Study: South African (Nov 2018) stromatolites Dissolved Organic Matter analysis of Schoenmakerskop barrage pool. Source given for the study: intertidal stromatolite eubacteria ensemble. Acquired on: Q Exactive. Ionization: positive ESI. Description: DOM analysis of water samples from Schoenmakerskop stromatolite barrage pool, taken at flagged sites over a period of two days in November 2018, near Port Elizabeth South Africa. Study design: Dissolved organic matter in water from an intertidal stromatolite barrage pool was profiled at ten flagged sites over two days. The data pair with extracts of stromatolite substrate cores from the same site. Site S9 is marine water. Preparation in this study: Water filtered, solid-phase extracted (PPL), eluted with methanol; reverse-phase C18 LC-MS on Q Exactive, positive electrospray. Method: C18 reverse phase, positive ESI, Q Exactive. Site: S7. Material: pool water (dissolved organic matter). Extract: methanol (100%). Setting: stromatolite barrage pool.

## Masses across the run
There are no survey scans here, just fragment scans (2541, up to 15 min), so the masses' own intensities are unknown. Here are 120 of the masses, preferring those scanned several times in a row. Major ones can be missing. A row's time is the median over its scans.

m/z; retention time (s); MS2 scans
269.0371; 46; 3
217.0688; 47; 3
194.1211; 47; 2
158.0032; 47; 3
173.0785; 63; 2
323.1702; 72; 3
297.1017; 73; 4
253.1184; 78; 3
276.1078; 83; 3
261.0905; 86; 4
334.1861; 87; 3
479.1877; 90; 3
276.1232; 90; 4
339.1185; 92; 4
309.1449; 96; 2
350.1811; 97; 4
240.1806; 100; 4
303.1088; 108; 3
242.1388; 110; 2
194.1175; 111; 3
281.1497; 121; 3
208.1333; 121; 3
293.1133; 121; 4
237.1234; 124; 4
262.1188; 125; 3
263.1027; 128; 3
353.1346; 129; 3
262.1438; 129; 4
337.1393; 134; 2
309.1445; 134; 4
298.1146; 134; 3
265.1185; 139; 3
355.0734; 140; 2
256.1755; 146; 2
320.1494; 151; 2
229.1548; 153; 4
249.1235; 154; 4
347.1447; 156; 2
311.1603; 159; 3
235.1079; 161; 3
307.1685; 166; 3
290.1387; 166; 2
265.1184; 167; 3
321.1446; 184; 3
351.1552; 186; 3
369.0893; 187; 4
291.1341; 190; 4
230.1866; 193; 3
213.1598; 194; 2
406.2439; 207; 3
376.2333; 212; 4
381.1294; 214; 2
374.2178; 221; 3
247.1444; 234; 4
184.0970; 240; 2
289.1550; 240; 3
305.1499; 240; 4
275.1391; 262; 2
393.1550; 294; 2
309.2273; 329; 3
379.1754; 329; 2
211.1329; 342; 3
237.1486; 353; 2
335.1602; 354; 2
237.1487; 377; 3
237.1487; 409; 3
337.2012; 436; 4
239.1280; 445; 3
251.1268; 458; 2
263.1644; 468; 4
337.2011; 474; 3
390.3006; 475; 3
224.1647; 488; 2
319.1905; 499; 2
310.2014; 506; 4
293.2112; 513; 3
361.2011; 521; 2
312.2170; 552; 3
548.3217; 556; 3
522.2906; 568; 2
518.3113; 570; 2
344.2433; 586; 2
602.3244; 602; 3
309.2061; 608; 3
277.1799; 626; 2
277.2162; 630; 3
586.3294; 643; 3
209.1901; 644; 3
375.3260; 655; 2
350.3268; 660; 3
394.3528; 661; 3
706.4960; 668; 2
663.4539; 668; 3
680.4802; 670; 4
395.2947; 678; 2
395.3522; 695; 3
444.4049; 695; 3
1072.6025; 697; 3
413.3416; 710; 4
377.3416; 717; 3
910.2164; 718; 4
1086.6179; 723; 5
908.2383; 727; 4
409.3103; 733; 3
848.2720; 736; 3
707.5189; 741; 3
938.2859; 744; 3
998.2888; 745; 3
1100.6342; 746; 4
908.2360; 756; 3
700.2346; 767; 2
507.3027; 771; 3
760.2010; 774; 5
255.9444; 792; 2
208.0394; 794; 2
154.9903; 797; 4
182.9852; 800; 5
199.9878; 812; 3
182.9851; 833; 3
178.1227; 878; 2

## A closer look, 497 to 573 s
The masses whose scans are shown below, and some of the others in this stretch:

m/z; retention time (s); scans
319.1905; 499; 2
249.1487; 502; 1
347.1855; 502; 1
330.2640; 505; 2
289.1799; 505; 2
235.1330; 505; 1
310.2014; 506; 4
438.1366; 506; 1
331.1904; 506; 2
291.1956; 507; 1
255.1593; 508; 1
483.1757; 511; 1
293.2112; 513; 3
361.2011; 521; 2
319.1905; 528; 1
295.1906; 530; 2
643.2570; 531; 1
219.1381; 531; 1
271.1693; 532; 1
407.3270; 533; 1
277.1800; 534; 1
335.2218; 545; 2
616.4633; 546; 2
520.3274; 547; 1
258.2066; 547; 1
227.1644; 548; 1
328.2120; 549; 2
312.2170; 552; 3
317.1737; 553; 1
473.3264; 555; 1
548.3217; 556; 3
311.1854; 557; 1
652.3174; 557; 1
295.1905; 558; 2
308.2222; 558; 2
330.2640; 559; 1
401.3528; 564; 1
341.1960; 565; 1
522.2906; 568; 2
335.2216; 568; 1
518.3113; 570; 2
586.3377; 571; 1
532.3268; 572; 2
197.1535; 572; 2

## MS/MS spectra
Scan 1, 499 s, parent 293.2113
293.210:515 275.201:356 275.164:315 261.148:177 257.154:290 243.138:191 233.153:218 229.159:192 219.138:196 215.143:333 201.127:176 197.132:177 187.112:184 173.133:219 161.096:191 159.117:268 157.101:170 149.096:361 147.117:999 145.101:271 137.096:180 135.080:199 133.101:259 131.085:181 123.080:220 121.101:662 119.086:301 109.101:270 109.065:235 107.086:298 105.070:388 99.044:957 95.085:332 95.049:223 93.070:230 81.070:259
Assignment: The ion is C18H29O3+. Estimated probability 1.00.
Fragment ions: 81.070: C6H9+; 93.070: C7H9+; 95.049: C6H7O+; 95.085: C7H11+; 99.044: C5H7O2+; 105.070: C8H9+; 107.086: C8H11+; 109.065: C7H9O+; 109.101: C8H13+; 119.086: C9H11+; 131.085: C10H11+; 137.096: C9H13O+; 147.117: C11H15+; 149.096: C10H13O+; 157.101: C12H13+; 159.117: C12H15+; 161.096: C11H13O+; 173.133: C13H17+; 197.132: C15H17+; 215.143: C15H19O+; 219.138: C14H19O2+ loss of C4H10O; 229.159: C16H21O+; 233.153: C15H21O2+ loss of C3H8O; 275.201: C18H27O2+ loss of H2O; 293.210: C18H29O3+ (precursor)

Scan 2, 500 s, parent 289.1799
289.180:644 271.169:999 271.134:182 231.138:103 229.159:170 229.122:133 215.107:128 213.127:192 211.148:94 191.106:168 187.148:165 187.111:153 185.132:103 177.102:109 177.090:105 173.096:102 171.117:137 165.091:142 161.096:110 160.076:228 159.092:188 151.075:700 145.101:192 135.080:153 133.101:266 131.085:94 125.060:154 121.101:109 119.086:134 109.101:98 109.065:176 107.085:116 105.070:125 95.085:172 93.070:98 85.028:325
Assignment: The ion is C18H25O3+. Estimated probability 1.00.
Fragment ions: 85.028: C4H5O2+; 93.070: C7H9+; 95.085: C7H11+; 105.070: C8H9+; 107.085: C8H11+; 109.065: C7H9O+; 109.101: C8H13+; 119.086: C9H11+; 125.060: C7H9O2+; 131.085: C10H11+; 151.075: C9H11O2+; 161.096: C11H13O+; 165.091: C10H13O2+; 171.117: C13H15+; 173.096: C12H13O+; 177.090: C11H13O2+; 185.132: C14H17+; 187.111: C13H15O+; 187.148: C14H19+; 191.106: C12H15O2+ loss of C6H10O; 211.148: C16H19+ loss of C2H6O3; 213.127: C15H17O+ loss of C3H8O2; 215.107: C14H15O2+ loss of C4H10O; 229.122: C15H17O2+ loss of C3H8O; 229.159: C16H21O+ loss of C2H4O2; 231.138: C15H19O2+ loss of C3H6O; 271.169: C18H23O2+ loss of H2O; 289.180: C18H25O3+ (precursor)

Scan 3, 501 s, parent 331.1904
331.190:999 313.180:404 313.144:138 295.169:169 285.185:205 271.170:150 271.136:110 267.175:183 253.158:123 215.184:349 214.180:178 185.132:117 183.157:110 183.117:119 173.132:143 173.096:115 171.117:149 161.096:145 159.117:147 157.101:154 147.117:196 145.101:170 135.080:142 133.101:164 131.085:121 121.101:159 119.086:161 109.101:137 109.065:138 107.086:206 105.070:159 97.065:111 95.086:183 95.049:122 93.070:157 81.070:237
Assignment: The ion is C20H27O4+. Estimated probability 1.00.
Fragment ions: 81.070: C6H9+; 93.070: C7H9+; 95.049: C6H7O+; 95.086: C7H11+; 97.065: C6H9O+; 105.070: C8H9+; 107.086: C8H11+; 109.065: C7H9O+; 109.101: C8H13+; 119.086: C9H11+; 131.085: C10H11+; 147.117: C11H15+; 157.101: C12H13+; 159.117: C12H15+; 161.096: C11H13O+; 171.117: C13H15+; 173.096: C12H13O+; 173.132: C13H17+; 183.117: C14H15+; 185.132: C14H17+; 253.158: C18H21O+ loss of C2H6O3; 267.175: C19H23O+ loss of CH2O2 + H2O; 271.170: C18H23O2+ loss of C2H4O2; 285.185: C19H25O2+ loss of CH2O2; 295.169: C20H23O2+ loss of 2 H2O; 313.180: C20H25O3+ loss of H2O; 331.190: C20H27O4+ (precursor)

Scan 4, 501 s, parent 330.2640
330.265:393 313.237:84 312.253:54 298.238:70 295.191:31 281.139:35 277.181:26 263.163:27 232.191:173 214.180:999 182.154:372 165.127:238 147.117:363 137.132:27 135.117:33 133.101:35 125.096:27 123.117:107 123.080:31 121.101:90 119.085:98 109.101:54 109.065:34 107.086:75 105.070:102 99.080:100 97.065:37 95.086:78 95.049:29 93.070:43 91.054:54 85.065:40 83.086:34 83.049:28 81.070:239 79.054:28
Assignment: The ion is C18H36NO4+. Estimated probability 0.99.
Fragment ions: 81.070: C6H9+; 85.065: C5H9O+; 91.054: C7H7+; 93.070: C7H9+; 95.086: C7H11+; 99.080: C6H11O+; 105.070: C8H9+; 107.086: C8H11+; 109.101: C8H13+; 119.085: C9H11+; 123.117: C9H15+; 147.117: C11H15+; 165.127: C11H17O+; 182.154: C11H20NO+; 214.180: C12H24NO2+; 232.191: C12H26NO3+ loss of C6H10O; 298.238: C17H32NO3+ loss of CH4O; 312.253: C18H34NO3+ loss of H2O; 313.237: C18H33O4+ loss of NH3; 330.265: C18H36NO4+ (precursor)

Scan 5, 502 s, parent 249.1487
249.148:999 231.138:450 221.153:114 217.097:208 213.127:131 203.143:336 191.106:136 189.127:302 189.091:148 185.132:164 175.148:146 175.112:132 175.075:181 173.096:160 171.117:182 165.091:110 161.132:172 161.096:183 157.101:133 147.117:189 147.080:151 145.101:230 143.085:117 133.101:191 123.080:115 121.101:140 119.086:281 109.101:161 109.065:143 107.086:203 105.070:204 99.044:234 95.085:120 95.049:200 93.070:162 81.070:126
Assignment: The ion is C15H21O3+. Estimated probability 1.00.
Fragment ions: 81.070: C6H9+; 93.070: C7H9+; 95.049: C6H7O+; 95.085: C7H11+; 99.044: C5H7O2+; 105.070: C8H9+; 107.086: C8H11+; 109.065: C7H9O+; 109.101: C8H13+; 119.086: C9H11+; 143.085: C11H11+; 147.080: C10H11O+; 147.117: C11H15+; 157.101: C12H13+ loss of C3H8O3; 161.096: C11H13O+ loss of C4H8O2; 161.132: C12H17+ loss of C3H4O3; 165.091: C10H13O2+ loss of C5H8O; 171.117: C13H15+ loss of C2H6O3; 173.096: C12H13O+ loss of C3H8O2; 175.075: C11H11O2+ loss of C4H10O; 175.112: C12H15O+ loss of C3H6O2; 175.148: C13H19+ loss of C2H2O3; 185.132: C14H17+ loss of CH2O2 + H2O; 189.091: C12H13O2+ loss of C3H8O; 189.127: C13H17O+ loss of C2H4O2; 191.106: C12H15O2+ loss of C3H6O; 203.143: C14H19O+ loss of CH2O2; 213.127: C15H17O+ loss of 2 H2O; 221.153: C14H21O2+ loss of CO; 231.138: C15H19O2+ loss of H2O; 249.148: C15H21O3+ (precursor)

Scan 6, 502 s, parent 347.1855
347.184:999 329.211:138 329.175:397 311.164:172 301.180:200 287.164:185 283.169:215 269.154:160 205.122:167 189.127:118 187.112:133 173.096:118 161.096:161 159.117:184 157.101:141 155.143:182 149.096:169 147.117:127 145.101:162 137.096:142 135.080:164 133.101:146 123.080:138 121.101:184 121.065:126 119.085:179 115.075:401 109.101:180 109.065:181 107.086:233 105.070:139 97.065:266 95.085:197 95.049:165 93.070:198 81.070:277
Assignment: The ion is C20H27O5+. Estimated probability 1.00.
Fragment ions: 81.070: C6H9+; 93.070: C7H9+; 95.049: C6H7O+; 95.085: C7H11+; 97.065: C6H9O+; 105.070: C8H9+; 107.086: C8H11+; 109.065: C7H9O+; 109.101: C8H13+; 115.075: C6H11O2+; 119.085: C9H11+; 121.065: C8H9O+; 137.096: C9H13O+; 147.117: C11H15+; 149.096: C10H13O+; 155.143: C10H19O+; 157.101: C12H13+; 159.117: C12H15+; 161.096: C11H13O+; 173.096: C12H13O+; 187.112: C13H15O+; 189.127: C13H17O+; 205.122: C13H17O2+; 269.154: C18H21O2+ loss of C2H6O3; 283.169: C19H23O2+ loss of CH2O2 + H2O; 287.164: C18H23O3+ loss of C2H4O2; 301.180: C19H25O3+ loss of CH2O2; 311.164: C20H23O3+ loss of 2 H2O; 329.175: C20H25O4+ loss of H2O; 347.184: C20H27O5+ (precursor)

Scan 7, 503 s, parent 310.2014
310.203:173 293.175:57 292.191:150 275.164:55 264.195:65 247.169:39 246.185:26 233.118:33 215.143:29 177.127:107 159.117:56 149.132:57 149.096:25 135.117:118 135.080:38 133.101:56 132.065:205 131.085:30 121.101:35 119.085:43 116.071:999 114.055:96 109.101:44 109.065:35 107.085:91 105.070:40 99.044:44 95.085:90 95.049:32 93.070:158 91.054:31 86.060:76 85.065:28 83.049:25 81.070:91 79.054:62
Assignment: The ion is C17H28NO4+. Estimated probability 1.00. Class: Carboxylic acids and derivatives.
Fragment ions: 79.054: C6H7+; 81.070: C6H9+; 86.060: C4H8NO+; 93.070: C7H9+; 95.085: C7H11+; 99.044: C5H7O2+; 105.070: C8H9+; 107.085: C8H11+; 109.101: C8H13+; 114.055: C5H8NO2+; 116.071: C5H10NO2+; 119.085: C9H11+; 132.065: C5H10NO3+; 135.117: C10H15+; 149.132: C11H17+; 159.117: C12H15+; 177.127: C12H17O+; 264.195: C16H26NO2+ loss of CH2O2; 275.164: C17H23O3+ loss of H2O + NH3; 292.191: C17H26NO3+ loss of H2O; 293.175: C17H25O4+ loss of NH3; 310.203: C17H28NO4+ (precursor)

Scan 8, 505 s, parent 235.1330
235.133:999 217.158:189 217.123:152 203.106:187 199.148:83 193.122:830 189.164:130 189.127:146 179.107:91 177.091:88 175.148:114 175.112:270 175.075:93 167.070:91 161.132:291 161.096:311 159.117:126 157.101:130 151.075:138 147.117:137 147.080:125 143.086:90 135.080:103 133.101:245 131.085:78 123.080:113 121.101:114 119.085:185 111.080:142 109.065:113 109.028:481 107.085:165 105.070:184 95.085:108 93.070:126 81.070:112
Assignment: The ion is C14H19O3+. Estimated probability 1.00.
Fragment ions: 81.070: C6H9+; 93.070: C7H9+; 95.085: C7H11+; 105.070: C8H9+; 107.085: C8H11+; 109.028: C6H5O2+; 109.065: C7H9O+; 111.080: C7H11O+; 119.085: C9H11+; 131.085: C10H11+; 143.086: C11H11+ loss of C3H8O3; 147.080: C10H11O+ loss of C4H8O2; 147.117: C11H15+ loss of C3H4O3; 151.075: C9H11O2+ loss of C5H8O; 157.101: C12H13+ loss of C2H6O3; 159.117: C12H15+ loss of C2H4O3; 161.096: C11H13O+ loss of C3H6O2; 161.132: C12H17+ loss of C2H2O3; 167.070: C9H11O3+ loss of C5H8; 175.075: C11H11O2+ loss of C3H8O; 175.112: C12H15O+ loss of C2H4O2; 177.091: C11H13O2+ loss of C3H6O; 179.107: C11H15O2+ loss of C3H4O; 189.127: C13H17O+ loss of CH2O2; 193.122: C12H17O2+ loss of C2H2O; 203.106: C13H15O2+ loss of CH4O; 217.123: C14H17O2+ loss of H2O; 235.133: C14H19O3+ (precursor)

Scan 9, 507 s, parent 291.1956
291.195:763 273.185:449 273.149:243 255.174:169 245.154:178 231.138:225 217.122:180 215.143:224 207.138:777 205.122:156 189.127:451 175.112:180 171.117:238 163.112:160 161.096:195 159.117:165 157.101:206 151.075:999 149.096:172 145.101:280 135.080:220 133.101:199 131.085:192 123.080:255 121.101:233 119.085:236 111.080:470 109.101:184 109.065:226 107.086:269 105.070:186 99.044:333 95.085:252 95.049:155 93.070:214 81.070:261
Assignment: The ion is C18H27O3+. Estimated probability 0.99.
Fragment ions: 81.070: C6H9+; 93.070: C7H9+; 95.049: C6H7O+; 95.085: C7H11+; 99.044: C5H7O2+; 105.070: C8H9+; 107.086: C8H11+; 109.065: C7H9O+; 109.101: C8H13+; 111.080: C7H11O+; 119.085: C9H11+; 131.085: C10H11+; 149.096: C10H13O+; 151.075: C9H11O2+; 157.101: C12H13+; 159.117: C12H15+; 161.096: C11H13O+; 163.112: C11H15O+; 171.117: C13H15+; 175.112: C12H15O+; 189.127: C13H17O+; 205.122: C13H17O2+ loss of C5H10O; 207.138: C13H19O2+ loss of C5H8O; 215.143: C15H19O+ loss of C3H8O2; 217.122: C14H17O2+ loss of C4H10O; 231.138: C15H19O2+ loss of C3H8O; 245.154: C16H21O2+ loss of C2H6O; 255.174: C18H23O+ loss of 2 H2O; 273.185: C18H25O2+ loss of H2O; 291.195: C18H27O3+ (precursor)

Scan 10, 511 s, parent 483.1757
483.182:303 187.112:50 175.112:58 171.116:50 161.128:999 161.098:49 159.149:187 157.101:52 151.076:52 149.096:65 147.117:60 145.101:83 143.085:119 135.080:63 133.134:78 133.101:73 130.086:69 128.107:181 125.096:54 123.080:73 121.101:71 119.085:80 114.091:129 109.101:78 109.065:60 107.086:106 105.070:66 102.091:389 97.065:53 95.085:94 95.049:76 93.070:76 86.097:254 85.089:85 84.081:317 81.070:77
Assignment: Low-mass fragments fit 161.128 C7H17N2O2+, 159.149 C8H19N2O+, 157.101 C12H13+, 151.076 C9H11O2+, 147.117 C11H15+, 143.085 C11H11+, 133.134 C6H17N2O+, 130.086 C6H12NO2+, 128.107 C7H14NO+, 125.096 C8H13O+, 119.085 C9H11+, 114.091 C6H12NO+, 109.101 C8H13+, 109.065 C7H9O+, 107.086 C8H11+, 105.070 C8H9+, 102.091 C5H12NO+, 97.065 C6H9O+, 95.085 C7H11+, 95.049 C6H7O+, 93.070 C7H9+, 86.097 C5H12N+, 84.081 C5H10N+, 81.070 C6H9+. Possible markers: 86.097 (leucine or isoleucine immonium), 84.081 (lysine or pipecolate immonium). Candidate ion formulas, none certain: C25H27N2O8+ 0.13. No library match.

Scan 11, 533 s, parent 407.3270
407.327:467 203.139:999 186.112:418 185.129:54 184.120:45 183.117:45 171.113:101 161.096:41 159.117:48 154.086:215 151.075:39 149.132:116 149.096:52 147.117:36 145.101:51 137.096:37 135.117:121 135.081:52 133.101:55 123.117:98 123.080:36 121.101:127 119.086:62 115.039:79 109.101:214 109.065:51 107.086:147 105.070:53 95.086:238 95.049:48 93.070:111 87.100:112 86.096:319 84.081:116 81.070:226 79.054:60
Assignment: Candidate ion formulas, none certain: C24H43N2O3+ 0.81. The first would be C24H42N2O3 as [M+H]+. Under C24H43N2O3+: assigned product ions: 203.139 C9H19N2O3+, 186.112 C9H16NO3+, 185.129 C9H17N2O2+, 183.117 C14H15+, 171.113 C8H15N2O2+, 161.096 C11H13O+, 159.117 C12H15+, 154.086 C8H12NO2+, 149.132 C11H17+, 149.096 C10H13O+, 135.117 C10H15+, 123.117 C9H15+, 119.086 C9H11+, 115.039 C5H7O3+, 109.101 C8H13+, 109.065 C7H9O+, 107.086 C8H11+, 105.070 C8H9+, 95.086 C7H11+, 95.049 C6H7O+, 93.070 C7H9+, 86.096 C5H12N+, 84.081 C5H10N+, 81.070 C6H9+, 79.054 C6H7+. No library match.

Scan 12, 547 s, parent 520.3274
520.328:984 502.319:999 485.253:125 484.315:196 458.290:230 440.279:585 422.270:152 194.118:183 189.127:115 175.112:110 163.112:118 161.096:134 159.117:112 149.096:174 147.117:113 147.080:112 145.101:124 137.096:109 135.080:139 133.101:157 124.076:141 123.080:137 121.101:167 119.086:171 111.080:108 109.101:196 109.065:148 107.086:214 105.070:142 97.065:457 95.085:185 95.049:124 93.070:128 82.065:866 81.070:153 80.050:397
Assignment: The ion is C29H46NO7+. Estimated probability 1.00.
Fragment ions: 80.050: C5H6N+; 81.070: C6H9+; 82.065: C5H8N+; 93.070: C7H9+; 95.049: C6H7O+; 95.085: C7H11+; 97.065: C6H9O+; 105.070: C8H9+; 107.086: C8H11+; 109.065: C7H9O+; 109.101: C8H13+; 111.080: C7H11O+; 119.086: C9H11+; 124.076: C7H10NO+; 137.096: C9H13O+; 147.080: C10H11O+; 147.117: C11H15+; 149.096: C10H13O+; 159.117: C12H15+; 161.096: C11H13O+; 163.112: C11H15O+; 175.112: C12H15O+; 189.127: C13H17O+; 194.118: C11H16NO2+; 422.270: C27H36NO3+; 440.279: C27H38NO4+; 458.290: C27H40NO5+ loss of C2H6O2; 520.328: C29H46NO7+ (precursor)

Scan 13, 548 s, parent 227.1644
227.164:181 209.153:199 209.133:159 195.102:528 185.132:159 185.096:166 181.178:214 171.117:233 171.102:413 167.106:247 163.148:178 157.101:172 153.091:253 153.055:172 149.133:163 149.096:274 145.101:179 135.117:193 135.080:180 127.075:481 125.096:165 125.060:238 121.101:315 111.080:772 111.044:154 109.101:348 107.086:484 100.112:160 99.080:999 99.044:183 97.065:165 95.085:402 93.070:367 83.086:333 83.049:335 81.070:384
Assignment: C13H23O3+; most likely C13H22O3 as [M+H]+. No structure assigned. Estimated probability 0.85.
Fragment ions: 81.070: C6H9+; 83.049: C5H7O+; 83.086: C6H11+; 93.070: C7H9+; 95.085: C7H11+; 97.065: C6H9O+; 99.044: C5H7O2+; 99.080: C6H11O+; 107.086: C8H11+; 109.101: C8H13+; 111.044: C6H7O2+; 111.080: C7H11O+; 125.060: C7H9O2+; 125.096: C8H13O+; 127.075: C7H11O2+; 135.117: C10H15+ loss of C3H8O3; 149.096: C10H13O+; 149.133: C11H17+ loss of C2H6O3; 153.091: C9H13O2+ loss of C4H10O; 157.101: C12H13+; 163.148: C12H19+ loss of CH2O2 + H2O; 167.106: C10H15O2+ loss of C3H8O; 171.102: C9H15O3+ loss of C4H8; 209.153: C13H21O2+ loss of H2O; 227.164: C13H23O3+ (precursor)

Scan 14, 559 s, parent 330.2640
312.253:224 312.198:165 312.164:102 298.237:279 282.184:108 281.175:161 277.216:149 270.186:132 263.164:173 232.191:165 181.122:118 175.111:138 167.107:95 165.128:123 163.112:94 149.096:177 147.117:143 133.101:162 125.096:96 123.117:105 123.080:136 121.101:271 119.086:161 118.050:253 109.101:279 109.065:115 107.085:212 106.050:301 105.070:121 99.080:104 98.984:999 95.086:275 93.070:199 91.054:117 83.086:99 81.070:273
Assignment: Ion formula probably C18H36NO4+. Estimated probability 0.85.
Fragment ions: 81.070: C6H9+; 83.086: C6H11+; 91.054: C7H7+; 93.070: C7H9+; 95.086: C7H11+; 99.080: C6H11O+; 105.070: C8H9+; 106.050: C3H8NO3+; 107.085: C8H11+; 109.065: C7H9O+; 109.101: C8H13+; 118.050: C4H8NO3+; 119.086: C9H11+; 123.117: C9H15+; 125.096: C8H13O+; 147.117: C11H15+; 149.096: C10H13O+; 163.112: C11H15O+; 165.128: C11H17O+; 167.107: C10H15O2+; 175.111: C12H15O+; 181.122: C11H17O2+; 232.191: C12H26NO3+ loss of C6H10O; 277.216: C18H29O2+ loss of 2 H2O + NH3; 298.237: C17H32NO3+ loss of CH4O; 312.253: C18H34NO3+ loss of H2O

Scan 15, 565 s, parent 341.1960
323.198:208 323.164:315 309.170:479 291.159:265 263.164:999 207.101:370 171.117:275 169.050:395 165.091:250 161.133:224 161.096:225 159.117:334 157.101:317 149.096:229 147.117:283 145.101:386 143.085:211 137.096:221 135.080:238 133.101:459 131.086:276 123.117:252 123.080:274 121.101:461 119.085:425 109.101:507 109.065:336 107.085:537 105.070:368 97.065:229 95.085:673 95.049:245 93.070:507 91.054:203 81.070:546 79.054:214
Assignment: Ion formula probably C18H29O6+. Estimated probability 0.86.
Fragment ions: 79.054: C6H7+; 81.070: C6H9+; 91.054: C7H7+; 93.070: C7H9+; 95.049: C6H7O+; 95.085: C7H11+; 97.065: C6H9O+; 105.070: C8H9+; 107.085: C8H11+; 109.065: C7H9O+; 109.101: C8H13+; 119.085: C9H11+; 123.117: C9H15+; 131.086: C10H11+; 137.096: C9H13O+; 143.085: C11H11+; 147.117: C11H15+; 149.096: C10H13O+; 157.101: C12H13+; 159.117: C12H15+; 161.096: C11H13O+; 161.133: C12H17+; 165.091: C10H13O2+; 169.050: C8H9O4+; 171.117: C13H15+; 207.101: C12H15O3+; 263.164: C16H23O3+ loss of C2H6O3; 291.159: C17H23O4+; 309.170: C17H25O5+ loss of CH4O

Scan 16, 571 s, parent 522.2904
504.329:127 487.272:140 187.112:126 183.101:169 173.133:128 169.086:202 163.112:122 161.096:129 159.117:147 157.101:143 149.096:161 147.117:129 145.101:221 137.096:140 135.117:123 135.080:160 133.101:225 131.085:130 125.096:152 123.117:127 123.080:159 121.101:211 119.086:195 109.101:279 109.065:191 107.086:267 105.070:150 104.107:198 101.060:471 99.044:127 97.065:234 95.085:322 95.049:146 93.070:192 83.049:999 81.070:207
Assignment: C24H44NO11+; most likely C24H40O11 as [M+NH4]+. No structure assigned. Estimated probability 0.81.
Fragment ions: 81.070: C6H9+; 83.049: C5H7O+; 93.070: C7H9+; 95.049: C6H7O+; 95.085: C7H11+; 97.065: C6H9O+; 99.044: C5H7O2+; 101.060: C5H9O2+; 105.070: C8H9+; 107.086: C8H11+; 109.065: C7H9O+; 109.101: C8H13+; 119.086: C9H11+; 123.117: C9H15+; 125.096: C8H13O+; 131.085: C10H11+; 135.117: C10H15+; 137.096: C9H13O+; 147.117: C11H15+; 149.096: C10H13O+; 157.101: C12H13+; 159.117: C12H15+; 161.096: C11H13O+; 163.112: C11H15O+; 169.086: C9H13O3+; 173.133: C13H17+; 183.101: C10H15O3+; 187.112: C13H15O+

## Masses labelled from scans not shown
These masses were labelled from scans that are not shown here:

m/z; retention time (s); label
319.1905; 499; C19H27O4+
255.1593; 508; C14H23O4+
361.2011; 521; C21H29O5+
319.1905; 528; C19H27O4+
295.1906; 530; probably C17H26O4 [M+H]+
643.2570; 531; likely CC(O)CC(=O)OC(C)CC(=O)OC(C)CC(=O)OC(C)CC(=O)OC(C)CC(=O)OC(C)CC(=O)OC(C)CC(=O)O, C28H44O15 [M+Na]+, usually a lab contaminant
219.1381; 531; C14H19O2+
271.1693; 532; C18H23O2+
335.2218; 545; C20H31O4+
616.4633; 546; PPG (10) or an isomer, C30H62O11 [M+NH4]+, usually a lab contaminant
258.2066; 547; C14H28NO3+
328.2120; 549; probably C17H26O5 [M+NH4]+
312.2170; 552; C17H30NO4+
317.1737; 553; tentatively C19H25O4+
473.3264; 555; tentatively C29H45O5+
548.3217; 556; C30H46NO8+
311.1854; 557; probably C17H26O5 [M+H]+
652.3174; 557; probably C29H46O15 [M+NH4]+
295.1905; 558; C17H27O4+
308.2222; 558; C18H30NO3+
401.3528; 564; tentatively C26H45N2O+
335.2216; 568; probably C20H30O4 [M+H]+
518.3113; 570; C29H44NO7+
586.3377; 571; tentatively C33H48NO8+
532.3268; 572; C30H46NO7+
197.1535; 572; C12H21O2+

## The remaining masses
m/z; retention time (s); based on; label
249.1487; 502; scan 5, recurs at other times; C15H21O3+ (perhaps background, or a peak's tail)
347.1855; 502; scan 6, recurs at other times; C20H27O5+ (perhaps background, or a peak's tail)
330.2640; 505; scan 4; C18H36NO4+
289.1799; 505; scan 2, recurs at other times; C18H25O3+ (perhaps background, or a peak's tail)
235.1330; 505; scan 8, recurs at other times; C14H19O3+ (perhaps background, or a peak's tail)
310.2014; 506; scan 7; C17H28NO4+
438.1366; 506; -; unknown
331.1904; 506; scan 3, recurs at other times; C20H27O4+ (perhaps background, or a peak's tail)
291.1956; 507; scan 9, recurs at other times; C18H27O3+ (perhaps background, or a peak's tail)
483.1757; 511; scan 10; unknown
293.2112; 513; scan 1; C18H29O3+
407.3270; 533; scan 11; unknown
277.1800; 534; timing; probably [M+H-H2O]+ of the molecule that gives 295.1906 (C17H26O4)
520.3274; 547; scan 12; C29H46NO7+
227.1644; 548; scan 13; probably C13H22O3 [M+H]+
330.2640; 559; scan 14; tentatively C18H36NO4+
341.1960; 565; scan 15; tentatively C18H29O6+
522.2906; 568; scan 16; probably C24H40O11 [M+NH4]+

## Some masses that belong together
- At 530 s, 2 masses probably come from one molecule, C17H26O4: 295.1906 [M+H]+ and 277.1800 [M+H-H2O]+.